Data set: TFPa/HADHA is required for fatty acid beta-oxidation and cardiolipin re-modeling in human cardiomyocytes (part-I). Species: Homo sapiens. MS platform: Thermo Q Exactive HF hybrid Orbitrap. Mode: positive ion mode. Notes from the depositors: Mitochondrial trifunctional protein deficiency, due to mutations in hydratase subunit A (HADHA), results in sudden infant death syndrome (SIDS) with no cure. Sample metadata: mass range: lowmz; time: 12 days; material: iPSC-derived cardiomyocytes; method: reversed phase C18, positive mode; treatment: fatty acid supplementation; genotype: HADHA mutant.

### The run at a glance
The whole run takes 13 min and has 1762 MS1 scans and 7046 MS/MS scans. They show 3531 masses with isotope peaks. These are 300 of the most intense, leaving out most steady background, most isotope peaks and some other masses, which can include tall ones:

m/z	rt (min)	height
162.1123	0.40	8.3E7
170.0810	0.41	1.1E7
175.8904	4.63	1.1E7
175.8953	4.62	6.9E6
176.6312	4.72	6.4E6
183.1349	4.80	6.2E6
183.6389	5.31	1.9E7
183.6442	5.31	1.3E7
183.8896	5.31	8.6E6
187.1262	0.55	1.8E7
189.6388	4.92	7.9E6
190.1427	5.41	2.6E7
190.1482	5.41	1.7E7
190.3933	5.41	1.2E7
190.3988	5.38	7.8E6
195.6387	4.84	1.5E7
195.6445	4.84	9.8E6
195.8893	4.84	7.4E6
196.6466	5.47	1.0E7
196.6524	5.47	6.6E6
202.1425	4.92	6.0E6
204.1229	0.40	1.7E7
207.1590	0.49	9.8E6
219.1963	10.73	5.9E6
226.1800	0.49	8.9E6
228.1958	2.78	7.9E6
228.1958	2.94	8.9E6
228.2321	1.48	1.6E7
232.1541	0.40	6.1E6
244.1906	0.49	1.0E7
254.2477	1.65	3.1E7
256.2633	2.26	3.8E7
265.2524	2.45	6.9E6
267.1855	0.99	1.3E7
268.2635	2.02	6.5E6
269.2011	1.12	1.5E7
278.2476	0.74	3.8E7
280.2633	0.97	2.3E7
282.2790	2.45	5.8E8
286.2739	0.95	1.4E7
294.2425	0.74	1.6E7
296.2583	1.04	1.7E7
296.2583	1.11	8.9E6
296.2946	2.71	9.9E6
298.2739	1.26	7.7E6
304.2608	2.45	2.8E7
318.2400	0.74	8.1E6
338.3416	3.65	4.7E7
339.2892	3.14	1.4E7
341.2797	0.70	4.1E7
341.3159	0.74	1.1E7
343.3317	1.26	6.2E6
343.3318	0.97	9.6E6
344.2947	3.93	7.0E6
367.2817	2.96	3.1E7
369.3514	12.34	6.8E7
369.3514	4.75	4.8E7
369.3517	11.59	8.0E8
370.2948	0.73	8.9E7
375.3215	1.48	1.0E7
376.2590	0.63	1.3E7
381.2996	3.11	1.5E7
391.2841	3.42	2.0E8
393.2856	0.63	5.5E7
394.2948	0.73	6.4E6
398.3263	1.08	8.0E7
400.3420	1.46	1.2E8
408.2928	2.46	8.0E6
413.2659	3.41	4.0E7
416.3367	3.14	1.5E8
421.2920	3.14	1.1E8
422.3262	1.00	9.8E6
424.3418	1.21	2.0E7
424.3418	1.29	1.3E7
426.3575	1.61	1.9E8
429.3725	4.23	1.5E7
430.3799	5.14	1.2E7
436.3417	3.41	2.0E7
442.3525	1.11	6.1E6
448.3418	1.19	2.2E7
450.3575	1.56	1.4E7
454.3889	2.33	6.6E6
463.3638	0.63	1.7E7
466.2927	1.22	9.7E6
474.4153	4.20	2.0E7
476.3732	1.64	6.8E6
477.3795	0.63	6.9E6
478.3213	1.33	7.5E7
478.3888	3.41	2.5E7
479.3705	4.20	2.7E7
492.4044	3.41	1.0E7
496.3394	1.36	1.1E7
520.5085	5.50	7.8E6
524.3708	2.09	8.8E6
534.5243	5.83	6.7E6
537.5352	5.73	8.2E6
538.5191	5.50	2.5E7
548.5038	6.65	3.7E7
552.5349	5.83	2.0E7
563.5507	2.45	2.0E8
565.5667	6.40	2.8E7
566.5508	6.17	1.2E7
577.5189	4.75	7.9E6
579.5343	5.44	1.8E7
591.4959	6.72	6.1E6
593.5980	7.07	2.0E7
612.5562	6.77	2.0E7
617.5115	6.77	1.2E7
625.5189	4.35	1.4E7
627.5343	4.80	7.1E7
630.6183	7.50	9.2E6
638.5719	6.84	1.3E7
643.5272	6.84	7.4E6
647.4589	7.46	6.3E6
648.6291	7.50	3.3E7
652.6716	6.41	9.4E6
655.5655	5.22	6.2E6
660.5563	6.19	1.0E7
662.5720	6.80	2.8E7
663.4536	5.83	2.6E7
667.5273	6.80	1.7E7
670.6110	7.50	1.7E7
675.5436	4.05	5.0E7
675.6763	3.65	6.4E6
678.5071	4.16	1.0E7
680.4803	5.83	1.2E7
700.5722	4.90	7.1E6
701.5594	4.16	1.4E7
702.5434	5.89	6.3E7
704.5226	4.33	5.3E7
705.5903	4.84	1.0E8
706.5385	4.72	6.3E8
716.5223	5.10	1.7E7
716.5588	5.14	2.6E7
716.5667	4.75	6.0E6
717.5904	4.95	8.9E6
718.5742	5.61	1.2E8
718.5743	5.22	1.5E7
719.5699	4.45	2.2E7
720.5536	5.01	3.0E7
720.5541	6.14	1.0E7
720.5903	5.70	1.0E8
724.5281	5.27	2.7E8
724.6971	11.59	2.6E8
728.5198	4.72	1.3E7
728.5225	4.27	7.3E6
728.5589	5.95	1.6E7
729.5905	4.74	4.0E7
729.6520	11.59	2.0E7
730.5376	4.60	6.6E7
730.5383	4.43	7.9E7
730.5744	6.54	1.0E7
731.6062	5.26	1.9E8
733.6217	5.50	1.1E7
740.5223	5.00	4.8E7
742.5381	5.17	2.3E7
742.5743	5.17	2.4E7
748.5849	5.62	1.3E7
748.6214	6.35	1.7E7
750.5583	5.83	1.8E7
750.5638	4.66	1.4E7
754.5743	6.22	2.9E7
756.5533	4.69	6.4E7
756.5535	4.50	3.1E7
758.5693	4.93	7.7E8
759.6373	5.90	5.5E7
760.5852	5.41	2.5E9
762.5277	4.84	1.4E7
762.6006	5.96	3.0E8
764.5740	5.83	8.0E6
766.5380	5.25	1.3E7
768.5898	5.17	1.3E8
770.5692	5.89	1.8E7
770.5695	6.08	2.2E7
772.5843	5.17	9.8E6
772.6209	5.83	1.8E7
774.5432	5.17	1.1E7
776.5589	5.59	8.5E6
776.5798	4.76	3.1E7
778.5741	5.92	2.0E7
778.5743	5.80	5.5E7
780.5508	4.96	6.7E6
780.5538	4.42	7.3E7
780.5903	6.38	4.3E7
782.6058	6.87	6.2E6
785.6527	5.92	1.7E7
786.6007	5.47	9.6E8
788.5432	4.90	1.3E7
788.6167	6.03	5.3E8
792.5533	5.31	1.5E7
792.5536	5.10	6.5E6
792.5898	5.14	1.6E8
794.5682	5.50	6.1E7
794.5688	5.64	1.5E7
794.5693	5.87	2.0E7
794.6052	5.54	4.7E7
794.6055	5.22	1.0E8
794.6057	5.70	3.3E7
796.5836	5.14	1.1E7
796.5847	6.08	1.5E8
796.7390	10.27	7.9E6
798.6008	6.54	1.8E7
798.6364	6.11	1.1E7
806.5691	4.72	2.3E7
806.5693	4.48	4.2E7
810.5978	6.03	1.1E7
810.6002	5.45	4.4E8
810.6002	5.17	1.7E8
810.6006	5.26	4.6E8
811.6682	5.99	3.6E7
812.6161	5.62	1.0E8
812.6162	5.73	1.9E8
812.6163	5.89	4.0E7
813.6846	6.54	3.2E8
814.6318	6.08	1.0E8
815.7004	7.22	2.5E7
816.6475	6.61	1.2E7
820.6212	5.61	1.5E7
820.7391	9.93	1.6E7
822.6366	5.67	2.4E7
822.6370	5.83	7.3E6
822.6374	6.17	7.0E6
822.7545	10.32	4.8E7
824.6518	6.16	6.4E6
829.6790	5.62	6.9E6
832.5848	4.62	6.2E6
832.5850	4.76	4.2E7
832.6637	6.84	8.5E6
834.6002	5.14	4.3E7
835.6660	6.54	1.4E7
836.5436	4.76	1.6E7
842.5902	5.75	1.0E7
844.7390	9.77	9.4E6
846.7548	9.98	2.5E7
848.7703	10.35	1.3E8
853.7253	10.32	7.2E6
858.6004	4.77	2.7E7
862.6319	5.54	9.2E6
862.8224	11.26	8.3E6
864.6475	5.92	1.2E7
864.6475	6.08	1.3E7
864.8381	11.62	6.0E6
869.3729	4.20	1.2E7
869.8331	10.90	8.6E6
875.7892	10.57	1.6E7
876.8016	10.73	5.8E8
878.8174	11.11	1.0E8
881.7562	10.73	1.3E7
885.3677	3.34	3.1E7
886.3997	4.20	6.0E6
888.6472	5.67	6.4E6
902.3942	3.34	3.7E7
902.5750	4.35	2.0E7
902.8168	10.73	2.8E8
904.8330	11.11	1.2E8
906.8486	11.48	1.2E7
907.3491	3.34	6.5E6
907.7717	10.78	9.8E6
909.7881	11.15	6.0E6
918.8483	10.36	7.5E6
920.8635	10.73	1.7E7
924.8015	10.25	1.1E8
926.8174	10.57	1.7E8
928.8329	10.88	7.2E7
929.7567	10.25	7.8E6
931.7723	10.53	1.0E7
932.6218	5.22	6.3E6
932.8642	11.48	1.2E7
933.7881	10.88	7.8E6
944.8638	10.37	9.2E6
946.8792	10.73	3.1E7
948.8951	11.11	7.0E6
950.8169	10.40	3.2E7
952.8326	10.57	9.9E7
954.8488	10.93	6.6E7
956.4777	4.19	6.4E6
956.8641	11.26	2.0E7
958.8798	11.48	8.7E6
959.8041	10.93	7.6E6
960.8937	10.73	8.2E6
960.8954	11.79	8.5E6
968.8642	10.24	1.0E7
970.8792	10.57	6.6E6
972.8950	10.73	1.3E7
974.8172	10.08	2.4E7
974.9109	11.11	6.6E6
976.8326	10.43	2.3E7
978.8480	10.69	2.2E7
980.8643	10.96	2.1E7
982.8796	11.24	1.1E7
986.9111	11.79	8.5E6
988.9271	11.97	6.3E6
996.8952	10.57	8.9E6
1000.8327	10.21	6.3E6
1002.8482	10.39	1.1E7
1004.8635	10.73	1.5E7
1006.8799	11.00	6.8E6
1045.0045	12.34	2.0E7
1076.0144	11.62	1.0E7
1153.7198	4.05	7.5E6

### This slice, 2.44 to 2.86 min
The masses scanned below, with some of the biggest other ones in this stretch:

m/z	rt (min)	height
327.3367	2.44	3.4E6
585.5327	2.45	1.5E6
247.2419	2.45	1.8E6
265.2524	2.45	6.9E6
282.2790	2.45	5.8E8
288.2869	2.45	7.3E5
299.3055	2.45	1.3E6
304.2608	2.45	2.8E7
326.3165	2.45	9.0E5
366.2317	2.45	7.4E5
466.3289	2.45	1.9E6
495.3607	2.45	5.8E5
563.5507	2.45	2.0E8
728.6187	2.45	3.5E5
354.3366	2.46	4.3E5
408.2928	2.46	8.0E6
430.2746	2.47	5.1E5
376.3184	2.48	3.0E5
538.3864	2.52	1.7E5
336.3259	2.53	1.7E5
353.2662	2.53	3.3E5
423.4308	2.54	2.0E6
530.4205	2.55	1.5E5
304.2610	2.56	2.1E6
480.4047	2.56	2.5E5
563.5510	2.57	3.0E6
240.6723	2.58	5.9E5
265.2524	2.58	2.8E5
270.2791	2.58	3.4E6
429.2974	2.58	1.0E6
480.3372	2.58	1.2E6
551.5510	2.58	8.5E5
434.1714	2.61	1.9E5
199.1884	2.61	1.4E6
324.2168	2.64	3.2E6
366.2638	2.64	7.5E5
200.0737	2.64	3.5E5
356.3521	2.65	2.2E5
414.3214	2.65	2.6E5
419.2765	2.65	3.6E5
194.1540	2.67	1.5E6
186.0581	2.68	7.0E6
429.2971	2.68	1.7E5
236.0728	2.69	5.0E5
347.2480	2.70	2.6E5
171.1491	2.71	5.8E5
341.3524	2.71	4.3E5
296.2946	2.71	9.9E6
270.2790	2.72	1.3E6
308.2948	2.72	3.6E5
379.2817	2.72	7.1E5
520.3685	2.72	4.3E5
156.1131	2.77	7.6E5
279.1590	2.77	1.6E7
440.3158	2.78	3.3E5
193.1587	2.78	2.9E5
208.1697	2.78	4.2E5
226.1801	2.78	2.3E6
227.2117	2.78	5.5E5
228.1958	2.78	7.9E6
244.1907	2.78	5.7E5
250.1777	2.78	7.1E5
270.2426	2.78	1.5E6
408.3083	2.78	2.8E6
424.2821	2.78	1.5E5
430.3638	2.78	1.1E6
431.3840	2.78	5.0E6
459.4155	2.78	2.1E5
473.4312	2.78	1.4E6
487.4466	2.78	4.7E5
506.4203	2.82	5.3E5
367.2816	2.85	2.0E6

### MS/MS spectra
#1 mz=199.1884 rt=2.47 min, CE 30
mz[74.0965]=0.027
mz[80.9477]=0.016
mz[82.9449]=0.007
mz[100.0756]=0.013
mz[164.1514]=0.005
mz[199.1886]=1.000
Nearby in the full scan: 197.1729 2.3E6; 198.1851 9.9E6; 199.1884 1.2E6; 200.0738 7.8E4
Precursor loses H2O + NH3 to 164.1514. Fragments with one fitting formula: 74.0965 C4H12N+.

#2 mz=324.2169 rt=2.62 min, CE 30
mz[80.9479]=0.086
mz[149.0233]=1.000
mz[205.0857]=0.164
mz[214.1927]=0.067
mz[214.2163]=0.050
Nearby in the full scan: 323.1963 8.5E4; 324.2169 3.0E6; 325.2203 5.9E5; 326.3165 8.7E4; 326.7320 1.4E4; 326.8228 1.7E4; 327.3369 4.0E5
Ion C18H30NO4+, likely [M+NH4]+ of C18H26O4; structure open.
Possible structures for C18H26O4 [M+NH4]+ (probability): 1-O-butyl 2-O-hexyl benzene-1,2-dicarboxylate, CCCCCCOC(=O)c1ccccc1C(=O)OCCCC (12%); not listed (88%)
Peak formulas, by exact mass: 149.0233 = C8H5O3+

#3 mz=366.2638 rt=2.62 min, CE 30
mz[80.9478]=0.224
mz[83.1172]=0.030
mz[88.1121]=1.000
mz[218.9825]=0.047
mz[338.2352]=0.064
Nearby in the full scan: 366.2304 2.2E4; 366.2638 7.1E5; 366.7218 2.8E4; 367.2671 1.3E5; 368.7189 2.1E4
Ion formula probably C21H36NO4+. This scan alone may not settle the call.
Peak formulas, by exact mass: 88.1121 = C5H14N+

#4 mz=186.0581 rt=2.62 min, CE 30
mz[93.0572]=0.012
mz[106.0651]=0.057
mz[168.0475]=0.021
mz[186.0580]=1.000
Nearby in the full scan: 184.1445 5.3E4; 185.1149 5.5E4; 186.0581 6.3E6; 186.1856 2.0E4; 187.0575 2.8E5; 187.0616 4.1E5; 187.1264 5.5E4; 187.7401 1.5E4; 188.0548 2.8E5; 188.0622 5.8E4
Ion formula probably C8H12NO2S+. This spectrum alone may not be enough to confirm it.
Peak formulas, by exact mass: 93.0572 = C6H7N+•; 106.0651 = C7H8N+; 168.0475 = C8H10NOS+; 186.0580 = C8H12NO2S+ precursor

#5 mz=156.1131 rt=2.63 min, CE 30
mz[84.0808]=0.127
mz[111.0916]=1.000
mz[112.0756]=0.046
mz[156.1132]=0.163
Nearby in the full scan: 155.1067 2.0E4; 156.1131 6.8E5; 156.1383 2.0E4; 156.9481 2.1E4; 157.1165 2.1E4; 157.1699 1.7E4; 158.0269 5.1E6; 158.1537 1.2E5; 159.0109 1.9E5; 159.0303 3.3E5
Ion C7H14N3O+, likely [M+H]+ of C7H13N3O; structure open. Likely class: Carboxylic acids and derivatives.
Peak formulas, by exact mass: 84.0808 = C5H10N+; 111.0916 = C6H11N2+; 112.0756 = C6H10NO+; 156.1132 = C7H14N3O+ precursor

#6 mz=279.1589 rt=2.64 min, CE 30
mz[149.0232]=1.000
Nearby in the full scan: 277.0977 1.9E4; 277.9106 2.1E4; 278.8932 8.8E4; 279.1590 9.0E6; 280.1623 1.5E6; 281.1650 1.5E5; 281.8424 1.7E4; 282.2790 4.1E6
Ion C16H23O4+, likely [M+H]+ of C16H22O4; structure open.
Possible structures for C16H22O4 [M+H]+ (probability): Dibutyl phthalate, CCCCOC(=O)c1ccccc1C(=O)OCCCC (44%); Diisobutyl phthalate, CC(C)COC(=O)c1ccccc1C(=O)OCC(C)C (4%); Octyl hydrogen phthalate, CCCCCCCCOC(=O)c1ccccc1C(=O)O (4%); Butyl isobutyl phthalate, CCCCOC(=O)c1ccccc1C(=O)OCC(C)C (3%); not listed (45%)
Peak formulas, by exact mass: 149.0232 = C8H5O3+

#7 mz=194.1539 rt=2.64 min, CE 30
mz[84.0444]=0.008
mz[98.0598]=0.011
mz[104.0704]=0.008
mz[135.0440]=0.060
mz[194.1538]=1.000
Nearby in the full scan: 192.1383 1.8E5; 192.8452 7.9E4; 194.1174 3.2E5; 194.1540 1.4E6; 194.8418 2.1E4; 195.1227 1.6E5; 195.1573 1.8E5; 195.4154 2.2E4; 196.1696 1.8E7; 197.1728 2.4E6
Ion formula probably C12H20NO+. This spectrum alone may not be enough to confirm it.

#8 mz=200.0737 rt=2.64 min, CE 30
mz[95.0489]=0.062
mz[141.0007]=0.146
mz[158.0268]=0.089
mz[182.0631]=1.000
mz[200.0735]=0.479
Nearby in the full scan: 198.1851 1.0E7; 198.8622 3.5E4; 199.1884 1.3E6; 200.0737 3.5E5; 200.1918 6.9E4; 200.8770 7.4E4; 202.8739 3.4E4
Ion formula probably C9H14NO2S+.
Peak formulas, by exact mass: 95.0489 = C6H7O+; 141.0007 = C6H5O2S+; 158.0268 = C6H8NO2S+; 182.0631 = C9H12NOS+; 200.0735 = C9H14NO2S+ precursor

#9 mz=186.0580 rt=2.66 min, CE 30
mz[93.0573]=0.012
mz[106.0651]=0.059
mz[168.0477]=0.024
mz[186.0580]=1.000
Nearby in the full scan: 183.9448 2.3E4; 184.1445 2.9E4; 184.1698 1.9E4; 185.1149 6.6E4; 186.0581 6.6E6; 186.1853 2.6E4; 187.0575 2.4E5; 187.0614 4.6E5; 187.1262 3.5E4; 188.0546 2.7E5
Ion formula probably C8H12NO2S+. This spectrum alone may not be enough to confirm it.
Peak formulas, by exact mass: 93.0573 = C6H7N+•; 106.0651 = C7H8N+; 168.0477 = C8H10NOS+; 186.0580 = C8H12NO2S+ precursor

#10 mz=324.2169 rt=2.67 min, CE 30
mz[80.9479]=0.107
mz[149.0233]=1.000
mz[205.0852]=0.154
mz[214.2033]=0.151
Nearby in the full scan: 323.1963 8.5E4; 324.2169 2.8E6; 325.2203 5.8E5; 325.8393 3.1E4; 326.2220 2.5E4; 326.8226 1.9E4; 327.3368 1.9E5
Ion C18H30NO4+, likely [M+NH4]+ of C18H26O4; structure open. Likely class: Benzene and substituted derivatives.
Possible structures for C18H26O4 [M+NH4]+ (probability): 1-O-butyl 2-O-hexyl benzene-1,2-dicarboxylate, CCCCCCOC(=O)c1ccccc1C(=O)OCCCC (12%); not listed (88%)
Peak formulas, by exact mass: 149.0233 = C8H5O3+

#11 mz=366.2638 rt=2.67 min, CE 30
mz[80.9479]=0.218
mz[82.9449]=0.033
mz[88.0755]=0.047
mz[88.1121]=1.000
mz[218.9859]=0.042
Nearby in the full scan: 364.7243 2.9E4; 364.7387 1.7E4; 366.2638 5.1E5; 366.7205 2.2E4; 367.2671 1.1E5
Ion formula probably C21H36NO4+.
Peak formulas, by exact mass: 88.0755 = C4H10NO+; 88.1121 = C5H14N+

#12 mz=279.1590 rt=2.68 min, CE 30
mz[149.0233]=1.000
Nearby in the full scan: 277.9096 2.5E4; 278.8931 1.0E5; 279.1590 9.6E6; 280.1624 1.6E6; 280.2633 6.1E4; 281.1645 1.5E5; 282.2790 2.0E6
Ion C16H23O4+, likely [M+H]+ of C16H22O4; structure open. Likely class: Benzene and substituted derivatives.
Possible structures for C16H22O4 [M+H]+ (probability): Dibutyl phthalate, CCCCOC(=O)c1ccccc1C(=O)OCCCC (44%); Octyl hydrogen phthalate, CCCCCCCCOC(=O)c1ccccc1C(=O)O (5%); Diisobutyl phthalate, CC(C)COC(=O)c1ccccc1C(=O)OCC(C)C (4%); not listed (47%)
Peak formulas, by exact mass: 149.0233 = C8H5O3+

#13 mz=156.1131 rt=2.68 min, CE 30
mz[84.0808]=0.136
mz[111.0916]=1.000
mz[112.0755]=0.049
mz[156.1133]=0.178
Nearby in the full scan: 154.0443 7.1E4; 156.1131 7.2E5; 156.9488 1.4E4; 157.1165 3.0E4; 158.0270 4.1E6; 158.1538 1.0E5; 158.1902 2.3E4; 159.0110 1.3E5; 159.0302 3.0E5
Ion C7H14N3O+, likely [M+H]+ of C7H13N3O; structure open.
Peak formulas, by exact mass: 84.0808 = C5H10N+; 111.0916 = C6H11N2+; 112.0755 = C6H10NO+; 156.1133 = C7H14N3O+ precursor

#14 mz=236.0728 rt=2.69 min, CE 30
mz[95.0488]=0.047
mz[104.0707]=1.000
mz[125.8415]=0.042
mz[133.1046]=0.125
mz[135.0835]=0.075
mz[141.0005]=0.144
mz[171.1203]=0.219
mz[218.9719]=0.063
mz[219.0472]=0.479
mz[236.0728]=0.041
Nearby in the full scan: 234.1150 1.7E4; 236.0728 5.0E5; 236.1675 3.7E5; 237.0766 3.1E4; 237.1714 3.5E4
Precursor loses NH3 to 219.0472. Fragments with one fitting formula: 104.0707 C4H10NO2+.

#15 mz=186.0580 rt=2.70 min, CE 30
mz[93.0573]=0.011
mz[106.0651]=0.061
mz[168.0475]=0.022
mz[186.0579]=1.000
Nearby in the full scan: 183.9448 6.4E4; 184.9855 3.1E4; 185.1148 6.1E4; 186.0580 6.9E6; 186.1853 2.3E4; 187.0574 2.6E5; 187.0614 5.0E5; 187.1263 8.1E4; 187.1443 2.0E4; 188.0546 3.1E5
Ion formula probably C8H12NO2S+. This spectrum alone may not be enough to confirm it.
Peak formulas, by exact mass: 93.0573 = C6H7N+•; 106.0651 = C7H8N+; 168.0475 = C8H10NOS+; 186.0579 = C8H12NO2S+ precursor

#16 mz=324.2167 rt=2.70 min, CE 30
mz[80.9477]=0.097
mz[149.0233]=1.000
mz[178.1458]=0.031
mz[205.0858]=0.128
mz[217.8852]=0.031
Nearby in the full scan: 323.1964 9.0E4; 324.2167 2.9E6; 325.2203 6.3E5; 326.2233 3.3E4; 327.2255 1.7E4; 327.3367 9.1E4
Ion C18H30NO4+, likely [M+NH4]+ of C18H26O4; structure open. Likely class: Benzene and substituted derivatives.
Possible structures for C18H26O4 [M+NH4]+ (probability): 1-O-butyl 2-O-hexyl benzene-1,2-dicarboxylate, CCCCCCOC(=O)c1ccccc1C(=O)OCCCC (12%); not listed (88%)
Peak formulas, by exact mass: 149.0233 = C8H5O3+

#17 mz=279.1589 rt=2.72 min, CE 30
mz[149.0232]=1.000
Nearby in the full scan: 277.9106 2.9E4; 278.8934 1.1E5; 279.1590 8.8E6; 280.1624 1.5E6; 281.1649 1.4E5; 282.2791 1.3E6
Ion C16H23O4+, likely [M+H]+ of C16H22O4; structure open. Likely class: Benzene and substituted derivatives.
Possible structures for C16H22O4 [M+H]+ (probability): Dibutyl phthalate, CCCCOC(=O)c1ccccc1C(=O)OCCCC (44%); Diisobutyl phthalate, CC(C)COC(=O)c1ccccc1C(=O)OCC(C)C (5%); Octyl hydrogen phthalate, CCCCCCCCOC(=O)c1ccccc1C(=O)O (5%); not listed (46%)
Peak formulas, by exact mass: 149.0232 = C8H5O3+

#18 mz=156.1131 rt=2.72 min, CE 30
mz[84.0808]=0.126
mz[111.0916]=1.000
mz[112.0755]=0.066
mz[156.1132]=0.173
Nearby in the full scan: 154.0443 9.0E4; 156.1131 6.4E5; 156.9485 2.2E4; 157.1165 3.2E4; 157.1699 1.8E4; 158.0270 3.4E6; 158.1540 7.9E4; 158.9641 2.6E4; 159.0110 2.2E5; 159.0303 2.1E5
Ion C7H14N3O+, likely [M+H]+ of C7H13N3O; structure open. Likely class: Carboxylic acids and derivatives.
Peak formulas, by exact mass: 84.0808 = C5H10N+; 111.0916 = C6H11N2+; 112.0755 = C6H10NO+; 156.1132 = C7H14N3O+ precursor

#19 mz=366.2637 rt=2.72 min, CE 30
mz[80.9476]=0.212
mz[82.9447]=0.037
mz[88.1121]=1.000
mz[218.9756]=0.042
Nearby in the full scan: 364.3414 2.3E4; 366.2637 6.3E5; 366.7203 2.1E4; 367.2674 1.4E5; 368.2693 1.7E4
Ion formula probably C21H36NO4+. This scan alone may not settle the call.
Peak formulas, by exact mass: 88.1121 = C5H14N+

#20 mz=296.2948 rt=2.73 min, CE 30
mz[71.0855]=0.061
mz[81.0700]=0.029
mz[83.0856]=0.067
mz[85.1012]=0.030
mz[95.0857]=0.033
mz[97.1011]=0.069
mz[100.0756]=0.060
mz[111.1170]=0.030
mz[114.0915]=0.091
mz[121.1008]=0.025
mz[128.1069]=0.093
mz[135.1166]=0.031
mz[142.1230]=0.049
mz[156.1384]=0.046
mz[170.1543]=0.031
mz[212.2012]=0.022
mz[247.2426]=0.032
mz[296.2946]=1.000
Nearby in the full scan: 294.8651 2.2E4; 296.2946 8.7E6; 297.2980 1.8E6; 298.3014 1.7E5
Ion C19H38NO+, likely [M+H]+ of C19H37NO; structure open.
Peak formulas, by exact mass: 71.0855 = C5H11+; 81.0700 = C6H9+; 83.0856 = C6H11+; 85.1012 = C6H13+; 95.0857 = C7H11+; 97.1011 = C7H13+; 100.0756 = C5H10NO+; 111.1170 = C8H15+; 114.0915 = C6H12NO+; 121.1008 = C9H13+; 128.1069 = C7H14NO+; 135.1166 = C10H15+; 142.1230 = C8H16NO+; 156.1384 = C9H18NO+; 170.1543 = C10H20NO+; 212.2012 = C13H26NO+; 247.2426 = C18H31+; 296.2946 = C19H38NO+ precursor

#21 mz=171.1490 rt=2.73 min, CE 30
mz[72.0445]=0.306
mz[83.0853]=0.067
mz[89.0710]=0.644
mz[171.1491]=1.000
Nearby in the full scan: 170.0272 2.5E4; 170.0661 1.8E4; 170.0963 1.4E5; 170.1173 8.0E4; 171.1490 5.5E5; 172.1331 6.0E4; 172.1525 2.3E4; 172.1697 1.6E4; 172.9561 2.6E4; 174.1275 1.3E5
Ion C9H19N2O+, likely [M+H]+ of C9H18N2O; structure open.
Possible structures for C9H18N2O [M+H]+ (probability): 3-Cyclohexyl-1,1-dimethylurea, CN(C)C(=O)NC1CCCCC1 (23%); not listed (77%)
Peak formulas, by exact mass: 72.0445 = C3H6NO+; 83.0853 = C6H11+; 89.0710 = C3H9N2O+; 171.1491 = C9H19N2O+ precursor

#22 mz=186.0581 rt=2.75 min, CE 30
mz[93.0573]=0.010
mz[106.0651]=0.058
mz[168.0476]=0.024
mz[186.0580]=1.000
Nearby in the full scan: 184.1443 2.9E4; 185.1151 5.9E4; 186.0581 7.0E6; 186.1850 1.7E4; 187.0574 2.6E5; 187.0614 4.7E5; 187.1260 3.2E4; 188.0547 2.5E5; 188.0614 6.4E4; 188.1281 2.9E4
Ion formula probably C8H12NO2S+. This spectrum alone may not be enough to confirm it.
Peak formulas, by exact mass: 93.0573 = C6H7N+•; 106.0651 = C7H8N+; 168.0476 = C8H10NOS+; 186.0580 = C8H12NO2S+ precursor

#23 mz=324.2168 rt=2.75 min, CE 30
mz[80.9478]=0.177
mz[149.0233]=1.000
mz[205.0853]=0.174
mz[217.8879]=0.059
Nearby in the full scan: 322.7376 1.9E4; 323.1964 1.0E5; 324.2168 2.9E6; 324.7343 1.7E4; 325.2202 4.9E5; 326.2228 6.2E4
Ion C18H30NO4+, likely [M+NH4]+ of C18H26O4; structure open.
Possible structures for C18H26O4 [M+NH4]+ (probability): 1-O-butyl 2-O-hexyl benzene-1,2-dicarboxylate, CCCCCCOC(=O)c1ccccc1C(=O)OCCCC (12%); not listed (88%)
Peak formulas, by exact mass: 149.0233 = C8H5O3+

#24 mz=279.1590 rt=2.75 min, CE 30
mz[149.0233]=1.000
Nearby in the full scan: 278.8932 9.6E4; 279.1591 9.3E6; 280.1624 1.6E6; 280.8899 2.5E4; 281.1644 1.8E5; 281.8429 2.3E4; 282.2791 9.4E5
[M+H]+ of C16H22O4; a weak lead is Dibutyl phthalate, CCCCOC(=O)c1ccccc1C(=O)OCCCC or something close to it. Likely class: Benzene and substituted derivatives.
Possible structures for C16H22O4 [M+H]+ (probability): Dibutyl phthalate, CCCCOC(=O)c1ccccc1C(=O)OCCCC (44%); Diisobutyl phthalate, CC(C)COC(=O)c1ccccc1C(=O)OCC(C)C (5%); Octyl hydrogen phthalate, CCCCCCCCOC(=O)c1ccccc1C(=O)O (4%); Butyl isobutyl phthalate, CCCCOC(=O)c1ccccc1C(=O)OCC(C)C (4%); not listed (43%)
Peak formulas, by exact mass: 149.0233 = C8H5O3+

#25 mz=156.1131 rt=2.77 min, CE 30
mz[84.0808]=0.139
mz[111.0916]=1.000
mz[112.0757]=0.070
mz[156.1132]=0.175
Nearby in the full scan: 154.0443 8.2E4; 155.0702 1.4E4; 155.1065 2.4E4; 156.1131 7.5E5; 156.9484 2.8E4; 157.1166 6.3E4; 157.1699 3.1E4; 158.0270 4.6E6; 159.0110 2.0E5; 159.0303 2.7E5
Ion C7H14N3O+, likely [M+H]+ of C7H13N3O; structure open.
Peak formulas, by exact mass: 84.0808 = C5H10N+; 111.0916 = C6H11N2+; 112.0757 = C6H10NO+; 156.1132 = C7H14N3O+ precursor

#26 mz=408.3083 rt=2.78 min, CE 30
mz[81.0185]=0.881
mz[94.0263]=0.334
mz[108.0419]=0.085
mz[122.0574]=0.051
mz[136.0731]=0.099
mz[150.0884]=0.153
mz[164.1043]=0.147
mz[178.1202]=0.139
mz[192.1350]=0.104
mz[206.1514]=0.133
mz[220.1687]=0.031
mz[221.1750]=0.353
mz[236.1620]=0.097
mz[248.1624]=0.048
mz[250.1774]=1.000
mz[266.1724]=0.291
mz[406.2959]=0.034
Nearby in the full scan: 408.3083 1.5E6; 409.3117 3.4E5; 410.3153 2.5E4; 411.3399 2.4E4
Ranked ion formulas (unconfirmed): C22H43NNaO4+ 0.08.

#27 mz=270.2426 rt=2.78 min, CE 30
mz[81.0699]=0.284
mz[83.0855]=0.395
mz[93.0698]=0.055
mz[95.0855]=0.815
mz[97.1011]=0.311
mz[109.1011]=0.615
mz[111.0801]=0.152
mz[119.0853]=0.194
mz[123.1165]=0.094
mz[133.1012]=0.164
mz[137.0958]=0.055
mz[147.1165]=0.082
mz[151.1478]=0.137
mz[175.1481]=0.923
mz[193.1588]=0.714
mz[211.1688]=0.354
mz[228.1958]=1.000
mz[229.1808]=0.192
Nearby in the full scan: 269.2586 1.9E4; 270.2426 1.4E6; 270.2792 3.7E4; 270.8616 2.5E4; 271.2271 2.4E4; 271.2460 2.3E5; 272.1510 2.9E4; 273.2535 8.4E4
Ion formula C16H32NO2+; adduct and structure open.
Peak formulas, by exact mass: 81.0699 = C6H9+; 83.0855 = C6H11+; 93.0698 = C7H9+; 95.0855 = C7H11+; 97.1011 = C7H13+; 109.1011 = C8H13+; 111.0801 = C7H11O+; 119.0853 = C9H11+; 123.1165 = C9H15+; 133.1012 = C10H13+; 137.0958 = C9H13O+; 147.1165 = C11H15+; 151.1478 = C11H19+; 175.1481 = C13H19+; 193.1588 = C13H21O+; 211.1688 = C13H23O2+; 228.1958 = C13H26NO2+

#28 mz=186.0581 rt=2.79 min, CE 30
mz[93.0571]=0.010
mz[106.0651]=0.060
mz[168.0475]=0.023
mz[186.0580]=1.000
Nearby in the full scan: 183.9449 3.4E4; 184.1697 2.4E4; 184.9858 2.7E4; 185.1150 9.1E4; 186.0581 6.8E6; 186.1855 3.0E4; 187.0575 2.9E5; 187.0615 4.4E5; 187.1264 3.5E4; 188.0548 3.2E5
Ion formula probably C8H12NO2S+. This spectrum alone may not be enough to confirm it.
Peak formulas, by exact mass: 93.0571 = C6H7N+•; 106.0651 = C7H8N+; 168.0475 = C8H10NOS+; 186.0580 = C8H12NO2S+ precursor

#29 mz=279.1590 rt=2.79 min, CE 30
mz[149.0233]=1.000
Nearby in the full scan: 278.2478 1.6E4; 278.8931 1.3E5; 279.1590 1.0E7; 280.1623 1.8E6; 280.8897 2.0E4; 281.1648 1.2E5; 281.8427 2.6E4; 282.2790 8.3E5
Ion C16H23O4+, likely [M+H]+ of C16H22O4; structure open.
Possible structures for C16H22O4 [M+H]+ (probability): Dibutyl phthalate, CCCCOC(=O)c1ccccc1C(=O)OCCCC (44%); Diisobutyl phthalate, CC(C)COC(=O)c1ccccc1C(=O)OCC(C)C (9%); Octyl hydrogen phthalate, CCCCCCCCOC(=O)c1ccccc1C(=O)O (6%); not listed (41%)
Peak formulas, by exact mass: 149.0233 = C8H5O3+

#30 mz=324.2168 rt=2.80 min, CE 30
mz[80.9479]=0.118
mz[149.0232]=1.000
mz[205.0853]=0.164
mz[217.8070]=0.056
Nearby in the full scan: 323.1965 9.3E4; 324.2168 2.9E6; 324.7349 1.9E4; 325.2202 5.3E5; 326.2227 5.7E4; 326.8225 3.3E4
Ion C18H30NO4+, likely [M+NH4]+ of C18H26O4; structure open. Likely class: Benzene and substituted derivatives.
Possible structures for C18H26O4 [M+NH4]+ (probability): 1-O-butyl 2-O-hexyl benzene-1,2-dicarboxylate, CCCCCCOC(=O)c1ccccc1C(=O)OCCCC (12%); not listed (88%)
Peak formulas, by exact mass: 149.0232 = C8H5O3+

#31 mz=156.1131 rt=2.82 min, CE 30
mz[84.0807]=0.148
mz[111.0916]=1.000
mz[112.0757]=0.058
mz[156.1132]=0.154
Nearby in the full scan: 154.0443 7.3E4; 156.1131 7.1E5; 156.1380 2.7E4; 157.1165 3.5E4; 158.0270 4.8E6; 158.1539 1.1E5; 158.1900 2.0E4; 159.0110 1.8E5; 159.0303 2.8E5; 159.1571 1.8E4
Ion C7H14N3O+, likely [M+H]+ of C7H13N3O; structure open. Likely class: Carboxylic acids and derivatives.
Peak formulas, by exact mass: 84.0807 = C5H10N+; 111.0916 = C6H11N2+; 112.0757 = C6H10NO+; 156.1132 = C7H14N3O+ precursor

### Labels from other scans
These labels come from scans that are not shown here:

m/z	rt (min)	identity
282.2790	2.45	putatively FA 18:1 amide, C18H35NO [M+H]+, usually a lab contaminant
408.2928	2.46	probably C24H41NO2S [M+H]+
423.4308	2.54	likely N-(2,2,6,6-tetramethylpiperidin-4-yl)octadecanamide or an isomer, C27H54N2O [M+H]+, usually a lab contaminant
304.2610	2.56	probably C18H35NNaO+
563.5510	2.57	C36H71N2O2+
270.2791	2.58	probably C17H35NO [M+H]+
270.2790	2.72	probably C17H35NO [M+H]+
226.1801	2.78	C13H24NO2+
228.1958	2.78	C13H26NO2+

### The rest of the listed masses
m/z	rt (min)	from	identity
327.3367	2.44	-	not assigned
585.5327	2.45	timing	probably [2M+Na]+ of the molecule that gives 282.2790 (putatively FA 18:1 amide), usually a lab contaminant
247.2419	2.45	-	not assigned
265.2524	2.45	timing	probably [M+H-NH3]+ of the molecule that gives 282.2790 (putatively FA 18:1 amide), usually a lab contaminant
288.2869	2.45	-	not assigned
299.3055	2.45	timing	probably [M+NH4]+ of the molecule that gives 282.2790 (putatively FA 18:1 amide), usually a lab contaminant
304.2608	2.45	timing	probably [M+Na]+ of the molecule that gives 282.2790 (putatively FA 18:1 amide), usually a lab contaminant
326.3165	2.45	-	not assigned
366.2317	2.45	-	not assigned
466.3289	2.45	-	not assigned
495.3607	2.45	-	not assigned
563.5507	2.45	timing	probably [2M+H]+ of the molecule that gives 282.2790 (putatively FA 18:1 amide), usually a lab contaminant
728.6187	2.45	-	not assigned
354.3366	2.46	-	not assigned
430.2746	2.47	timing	probably [M+Na]+ of the molecule that gives 408.2928 (C24H41NO2S)
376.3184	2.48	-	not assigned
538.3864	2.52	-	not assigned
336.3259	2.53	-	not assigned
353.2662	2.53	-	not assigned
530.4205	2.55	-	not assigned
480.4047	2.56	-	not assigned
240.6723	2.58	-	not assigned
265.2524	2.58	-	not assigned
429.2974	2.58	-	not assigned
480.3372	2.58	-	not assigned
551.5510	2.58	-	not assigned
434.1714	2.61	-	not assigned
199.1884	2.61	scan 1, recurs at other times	not assigned (perhaps background, or a peak's tail)
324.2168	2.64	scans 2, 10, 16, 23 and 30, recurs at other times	probably C18H26O4 [M+NH4]+ (perhaps background, or a peak's tail)
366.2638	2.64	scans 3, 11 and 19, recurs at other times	tentatively C21H36NO4+ (perhaps background, or a peak's tail)
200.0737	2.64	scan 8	tentatively C9H14NO2S+
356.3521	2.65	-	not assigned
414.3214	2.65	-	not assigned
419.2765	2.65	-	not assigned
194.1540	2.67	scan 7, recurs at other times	tentatively C12H20NO+ (perhaps background, or a peak's tail)
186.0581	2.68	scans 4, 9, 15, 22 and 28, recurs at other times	tentatively C8H12NO2S+ (perhaps background, or a peak's tail)
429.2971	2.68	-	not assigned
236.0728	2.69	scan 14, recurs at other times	not assigned (perhaps background, or a peak's tail)
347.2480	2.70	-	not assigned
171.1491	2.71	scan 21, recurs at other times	probably C9H18N2O [M+H]+ (perhaps background, or a peak's tail)
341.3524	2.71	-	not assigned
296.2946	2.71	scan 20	probably C19H37NO [M+H]+
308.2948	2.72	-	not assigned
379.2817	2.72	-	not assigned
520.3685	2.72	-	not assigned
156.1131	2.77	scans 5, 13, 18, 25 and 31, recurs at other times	probably C7H13N3O [M+H]+ (perhaps background, or a peak's tail)
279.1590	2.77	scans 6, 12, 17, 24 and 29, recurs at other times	tentatively Dibutyl phthalate or an isomer, C16H22O4 [M+H]+, usually a lab contaminant (perhaps background, or a peak's tail)
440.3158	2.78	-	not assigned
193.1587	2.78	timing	probably an in-source fragment of the molecule that gives 270.2426 (C16H32NO2+)
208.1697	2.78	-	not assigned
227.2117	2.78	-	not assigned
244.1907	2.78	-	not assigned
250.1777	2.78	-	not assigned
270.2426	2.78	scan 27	C16H32NO2+
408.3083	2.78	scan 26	not assigned
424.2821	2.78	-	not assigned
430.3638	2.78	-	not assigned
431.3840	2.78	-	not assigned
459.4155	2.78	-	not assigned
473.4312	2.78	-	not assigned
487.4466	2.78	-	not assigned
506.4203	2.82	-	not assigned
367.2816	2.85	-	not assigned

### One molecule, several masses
- At 2.45 min, 6 masses probably come from one molecule, putatively FA 18:1 amide (C18H35NO), usually a lab contaminant: 282.2790 [M+H]+, 304.2608 [M+Na]+, 299.3055 [M+NH4]+, 563.5507 [2M+H]+, 585.5327 [2M+Na]+ and 265.2524 [M+H-NH3]+.
- At 2.46 min, 2 masses probably come from one molecule, C24H41NO2S: 408.2928 [M+H]+ and 430.2746 [M+Na]+.